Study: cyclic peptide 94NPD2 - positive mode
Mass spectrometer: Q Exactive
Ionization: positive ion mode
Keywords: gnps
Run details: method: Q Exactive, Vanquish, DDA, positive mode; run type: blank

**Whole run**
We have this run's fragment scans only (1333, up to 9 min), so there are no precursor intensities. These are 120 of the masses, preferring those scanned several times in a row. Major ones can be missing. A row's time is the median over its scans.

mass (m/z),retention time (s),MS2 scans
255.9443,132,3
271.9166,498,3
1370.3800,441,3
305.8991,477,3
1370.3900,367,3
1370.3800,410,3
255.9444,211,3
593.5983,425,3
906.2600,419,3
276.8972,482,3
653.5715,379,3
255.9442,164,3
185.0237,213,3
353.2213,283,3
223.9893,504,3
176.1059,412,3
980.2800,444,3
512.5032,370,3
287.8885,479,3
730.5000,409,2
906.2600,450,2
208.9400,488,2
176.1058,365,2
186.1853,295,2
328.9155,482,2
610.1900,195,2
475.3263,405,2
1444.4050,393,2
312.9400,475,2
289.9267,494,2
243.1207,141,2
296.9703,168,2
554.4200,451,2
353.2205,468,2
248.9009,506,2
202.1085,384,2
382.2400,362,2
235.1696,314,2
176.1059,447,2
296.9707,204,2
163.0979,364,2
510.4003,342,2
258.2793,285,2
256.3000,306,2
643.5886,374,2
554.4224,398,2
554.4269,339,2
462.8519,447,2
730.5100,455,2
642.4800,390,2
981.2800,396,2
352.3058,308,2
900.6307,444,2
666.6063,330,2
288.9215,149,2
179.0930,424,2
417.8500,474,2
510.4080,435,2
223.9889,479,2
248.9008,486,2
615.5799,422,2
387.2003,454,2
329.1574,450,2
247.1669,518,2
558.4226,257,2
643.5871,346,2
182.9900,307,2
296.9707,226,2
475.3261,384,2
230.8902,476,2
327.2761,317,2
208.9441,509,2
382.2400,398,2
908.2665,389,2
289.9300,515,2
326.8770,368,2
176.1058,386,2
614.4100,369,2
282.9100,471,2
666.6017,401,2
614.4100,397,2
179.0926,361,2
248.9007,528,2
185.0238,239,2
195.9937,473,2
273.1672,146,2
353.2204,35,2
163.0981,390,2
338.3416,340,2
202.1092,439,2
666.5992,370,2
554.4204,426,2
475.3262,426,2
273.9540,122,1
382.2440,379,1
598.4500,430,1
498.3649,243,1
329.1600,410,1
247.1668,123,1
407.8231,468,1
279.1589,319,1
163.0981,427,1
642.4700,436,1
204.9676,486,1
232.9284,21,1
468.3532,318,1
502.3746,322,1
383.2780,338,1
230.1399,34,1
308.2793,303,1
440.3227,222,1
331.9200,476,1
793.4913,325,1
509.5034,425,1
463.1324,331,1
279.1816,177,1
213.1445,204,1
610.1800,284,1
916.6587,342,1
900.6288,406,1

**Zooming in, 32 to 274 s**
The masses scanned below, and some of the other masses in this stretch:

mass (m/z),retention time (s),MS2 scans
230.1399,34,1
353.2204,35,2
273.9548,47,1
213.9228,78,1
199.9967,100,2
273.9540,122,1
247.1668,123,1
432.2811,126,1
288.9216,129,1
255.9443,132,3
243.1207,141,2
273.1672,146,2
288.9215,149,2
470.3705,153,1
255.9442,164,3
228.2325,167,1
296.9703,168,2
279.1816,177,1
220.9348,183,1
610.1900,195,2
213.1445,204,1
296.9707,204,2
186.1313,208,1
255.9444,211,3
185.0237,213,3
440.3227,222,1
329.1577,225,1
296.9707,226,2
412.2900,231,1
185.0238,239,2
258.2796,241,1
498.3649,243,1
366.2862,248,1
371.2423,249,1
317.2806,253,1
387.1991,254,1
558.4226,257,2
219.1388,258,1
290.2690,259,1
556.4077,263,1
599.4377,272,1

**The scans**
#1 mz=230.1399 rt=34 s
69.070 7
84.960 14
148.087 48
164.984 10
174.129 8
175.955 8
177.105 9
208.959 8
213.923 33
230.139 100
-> Low-mass fragments fit 174.129 C12H16N+, 69.070 C5H9+.

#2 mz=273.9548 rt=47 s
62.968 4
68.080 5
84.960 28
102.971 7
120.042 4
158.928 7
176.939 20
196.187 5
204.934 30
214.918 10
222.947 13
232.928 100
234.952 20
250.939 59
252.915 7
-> Reads as inorganic or metal-containing ion. (p = 0.80)

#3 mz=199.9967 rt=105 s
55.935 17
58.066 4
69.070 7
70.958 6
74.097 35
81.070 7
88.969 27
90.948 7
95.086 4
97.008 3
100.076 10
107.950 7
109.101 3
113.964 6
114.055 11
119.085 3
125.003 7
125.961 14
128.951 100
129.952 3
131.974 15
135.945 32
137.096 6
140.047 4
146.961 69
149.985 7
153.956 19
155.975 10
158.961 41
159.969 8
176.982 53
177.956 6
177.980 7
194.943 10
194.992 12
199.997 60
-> Reads as inorganic or metal-containing ion. (p = 0.80)

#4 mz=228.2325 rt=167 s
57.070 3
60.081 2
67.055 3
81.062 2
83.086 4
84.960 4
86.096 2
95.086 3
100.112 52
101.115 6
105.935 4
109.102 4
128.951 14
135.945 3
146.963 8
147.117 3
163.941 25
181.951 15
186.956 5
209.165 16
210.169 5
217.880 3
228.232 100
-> C14H30NO+; most likely C14H29NO as [M+H]+. No structure assigned.

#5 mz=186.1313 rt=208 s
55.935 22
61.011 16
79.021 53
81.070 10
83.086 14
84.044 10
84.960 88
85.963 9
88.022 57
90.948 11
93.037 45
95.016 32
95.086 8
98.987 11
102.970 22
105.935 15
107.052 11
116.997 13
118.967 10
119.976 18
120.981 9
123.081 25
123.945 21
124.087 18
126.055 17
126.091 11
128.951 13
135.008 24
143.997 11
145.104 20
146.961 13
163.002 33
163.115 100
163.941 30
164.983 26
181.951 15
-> Tentative composition C10H20NS+. Much of the strong signal is not assigned to this ion.

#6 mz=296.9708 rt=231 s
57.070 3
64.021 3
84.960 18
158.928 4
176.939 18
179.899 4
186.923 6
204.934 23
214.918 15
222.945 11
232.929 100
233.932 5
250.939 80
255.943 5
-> Reads as inorganic or metal-containing ion. (p = 0.80)

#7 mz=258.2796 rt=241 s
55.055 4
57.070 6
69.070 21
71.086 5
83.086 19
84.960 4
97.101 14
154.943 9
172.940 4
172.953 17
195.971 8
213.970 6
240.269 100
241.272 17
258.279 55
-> C16H36NO+; most likely C16H35NO as [M+H]+. No structure assigned. (p = 0.98).
Annotated peaks: 258.279 = C16H36NO+ precursor | 240.269 = C16H34N+ loss of H2O | 97.101 = C7H13+ | 83.086 = C6H11+ | 71.086 = C5H11+ | 69.070 = C5H9+ | 57.070 = C4H9+ | 55.055 = C4H7+
Structure candidates for C16H35NO [M+H]+, most likely first: 1-aminohexadecan-2-ol, CCCCCCCCCCCCCCC(O)CN (23%) | something else (77%)

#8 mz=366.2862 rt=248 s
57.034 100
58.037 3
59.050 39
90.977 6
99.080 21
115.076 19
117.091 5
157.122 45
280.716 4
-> C18H40NO6+; most likely C18H36O6 as [M+NH4]+. No structure assigned. (p = 0.99).
Annotated peaks: 157.122 = C9H17O2+ | 117.091 = C6H13O2+ | 115.076 = C6H11O2+ | 99.080 = C6H11O+ | 59.050 = C3H7O+ | 57.034 = C3H5O+
Structure candidates for C18H36O6 [M+NH4]+, most likely first: C=CCOCC(C)OCC(C)OCC(C)OCC(C)OCC(C)O (38%) | C=CCOC(C)COC(C)COC(C)COC(C)COC(C)CO (17%) | CC1COC(C)COC(C)COC(C)COC(C)COC(C)CO1 (16%) | something else (29%)

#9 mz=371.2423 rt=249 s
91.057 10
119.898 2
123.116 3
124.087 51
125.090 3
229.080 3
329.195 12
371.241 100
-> Elutes with scan 8, and the two masses fit one molecule, C18H36O6, as [M+NH4]+ there and [M+Na]+ here. That would make the ion C18H36NaO6+.
Annotated peaks: 371.241 = C18H36NaO6+ precursor | 329.195 = C15H30NaO6+ loss of C3H6 | 123.116 = C9H15+

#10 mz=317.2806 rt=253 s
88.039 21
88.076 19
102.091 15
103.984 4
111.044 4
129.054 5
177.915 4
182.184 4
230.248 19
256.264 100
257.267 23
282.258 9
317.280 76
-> Ion formula C17H37N2O3+; adduct and structure open. (p = 0.97).
Annotated peaks: 317.280 = C17H37N2O3+ precursor | 256.264 = C16H34NO+ loss of CH3NO2 | 230.248 = C14H32NO+ loss of C3H5NO2 | 129.054 = C6H9O3+ | 102.091 = C5H12NO+ | 88.076 = C4H10NO+ | 88.039 = C3H6NO2+
Structure candidates for C17H36N2O3 [M+H]+, most likely first: CCCCCCCCCCCCN(CCO)CCOC(N)=O (in silico) (11%) | something else (89%)

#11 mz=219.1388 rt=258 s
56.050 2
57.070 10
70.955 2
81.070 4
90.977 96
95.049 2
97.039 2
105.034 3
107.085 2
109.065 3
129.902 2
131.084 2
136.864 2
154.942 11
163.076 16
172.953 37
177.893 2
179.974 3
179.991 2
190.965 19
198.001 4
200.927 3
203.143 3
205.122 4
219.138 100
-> Precursor loses C4H8 to 163.076. Low-mass fragments fit 57.070 C4H9+.

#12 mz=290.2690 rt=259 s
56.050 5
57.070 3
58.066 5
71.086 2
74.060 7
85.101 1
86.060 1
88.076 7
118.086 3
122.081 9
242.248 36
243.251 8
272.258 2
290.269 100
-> C16H36NO3+; most likely C16H35NO3 as [M+H]+. No structure assigned. (p = 0.90). Class: Organonitrogen compounds.
Annotated peaks: 290.269 = C16H36NO3+ precursor | 272.258 = C16H34NO2+ loss of H2O | 242.248 = C15H32NO+ loss of CH4O2 | 122.081 = C4H12NO3+ | 118.086 = C5H12NO2+ | 88.076 = C4H10NO+ | 74.060 = C3H8NO+ | 71.086 = C5H11+ | 58.066 = C3H8N+ | 57.070 = C4H9+ | 56.050 = C3H6N+
Structure candidates for C16H35NO3 [M+H]+, most likely first: N,N-bis(2-hydroxyethyl)dodecan-1-amine oxide, CCCCCCCCCCCC[N+]([O-])(CCO)CCO (49%) | something else (51%)

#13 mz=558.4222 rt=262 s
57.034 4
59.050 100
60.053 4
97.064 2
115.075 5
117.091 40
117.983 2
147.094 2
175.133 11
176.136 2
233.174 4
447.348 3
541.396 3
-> [M+NH4]+ of C27H56O10: PPG (9), CC(O)COC(C)COC(C)COC(C)COC(C)COC(C)COC(C)COC(C)COC(C)CO. (p = 0.97). Class: Organooxygen compounds.
Annotated peaks: 175.133 = C9H19O3+ | 117.091 = C6H13O2+ | 115.075 = C6H11O2+ | 59.050 = C3H7O+
Structure candidates for C27H56O10 [M+NH4]+, most likely first: PPG (9), CC(O)COC(C)COC(C)COC(C)COC(C)COC(C)COC(C)COC(C)COC(C)CO (97%) | something else (3%)

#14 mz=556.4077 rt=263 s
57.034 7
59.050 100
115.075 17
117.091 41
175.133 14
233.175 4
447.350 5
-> C27H58NO10+; most likely C27H54O10 as [M+NH4]+. No structure assigned. (p = 0.94). Class: Organooxygen compounds.
Annotated peaks: 175.133 = C9H19O3+ | 117.091 = C6H13O2+ | 115.075 = C6H11O2+ | 59.050 = C3H7O+ | 57.034 = C3H5O+
Structure candidates for C27H54O10 [M+NH4]+, most likely first: CC(O)COC(C)COC(C)COC(C)COC(C)COC(C)COC(C)COC(C)COCC1CO1 (in silico) (11%) | CC(CO)OCC(C)OCC(C)OCC(C)OCC(C)OCC(C)OCC(C)OCC(C)OCC1CO1 (in silico) (3%) | something else (86%)

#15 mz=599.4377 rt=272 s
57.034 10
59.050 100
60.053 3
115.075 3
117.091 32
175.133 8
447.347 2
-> C30H62O11, seen as [M+H]+. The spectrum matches PPG (10), CC(COC(C)COC(C)COC(C)COC(C)COC(C)COC(C)COC(C)CO)OCC(C)OCC(C)O (MSI level 2). Class: Organic oxygen compounds > Organooxygen compounds.
Annotated peaks: 175.133 = C9H19O3+ | 117.091 = C6H13O2+ | 115.075 = C6H11O2+ | 59.050 = C3H7O+ | 57.034 = C3H5O+

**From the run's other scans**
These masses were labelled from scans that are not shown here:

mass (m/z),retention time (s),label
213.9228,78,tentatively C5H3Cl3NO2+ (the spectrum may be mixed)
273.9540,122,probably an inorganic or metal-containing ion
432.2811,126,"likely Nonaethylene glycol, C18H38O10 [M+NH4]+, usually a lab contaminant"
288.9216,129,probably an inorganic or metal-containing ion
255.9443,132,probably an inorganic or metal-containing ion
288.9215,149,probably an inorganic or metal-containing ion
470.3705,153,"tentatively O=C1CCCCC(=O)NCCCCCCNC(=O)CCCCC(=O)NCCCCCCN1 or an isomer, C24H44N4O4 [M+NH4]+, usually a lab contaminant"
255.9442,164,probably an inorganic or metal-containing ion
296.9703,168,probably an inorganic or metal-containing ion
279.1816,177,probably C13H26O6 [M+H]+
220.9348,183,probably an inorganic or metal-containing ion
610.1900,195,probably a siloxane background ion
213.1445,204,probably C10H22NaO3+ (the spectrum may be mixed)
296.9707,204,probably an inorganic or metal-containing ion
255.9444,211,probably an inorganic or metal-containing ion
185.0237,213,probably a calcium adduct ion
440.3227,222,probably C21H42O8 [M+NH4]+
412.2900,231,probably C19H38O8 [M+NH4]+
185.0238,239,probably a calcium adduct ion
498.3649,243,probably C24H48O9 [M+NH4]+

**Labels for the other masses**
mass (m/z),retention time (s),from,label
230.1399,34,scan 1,not assigned
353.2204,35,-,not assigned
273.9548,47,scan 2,probably an inorganic or metal-containing ion
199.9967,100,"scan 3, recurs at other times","probably an inorganic or metal-containing ion (perhaps background, or a peak's tail)"
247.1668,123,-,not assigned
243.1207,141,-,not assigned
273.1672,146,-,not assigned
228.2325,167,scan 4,probably C14H29NO [M+H]+
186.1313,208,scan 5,tentatively C10H20NS+ (the spectrum may be mixed)
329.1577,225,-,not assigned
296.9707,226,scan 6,probably an inorganic or metal-containing ion
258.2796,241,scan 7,probably C16H35NO [M+H]+
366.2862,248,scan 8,probably C18H36O6 [M+NH4]+
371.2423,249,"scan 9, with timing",probably [M+Na]+ of the molecule that gives 366.2862 (C18H36O6)
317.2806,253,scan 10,C17H37N2O3+
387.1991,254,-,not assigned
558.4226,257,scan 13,"PPG (9), C27H56O10 [M+NH4]+, usually a lab contaminant"
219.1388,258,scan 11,not assigned
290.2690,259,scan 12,probably C16H35NO3 [M+H]+
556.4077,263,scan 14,probably C27H54O10 [M+NH4]+
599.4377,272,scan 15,"putatively PPG (10), C30H62O11 [M+H]+, usually a lab contaminant"

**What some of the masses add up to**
- At 248 s, 2 masses probably come from one molecule, C18H36O6: 366.2862 [M+NH4]+ and 371.2423 [M+Na]+.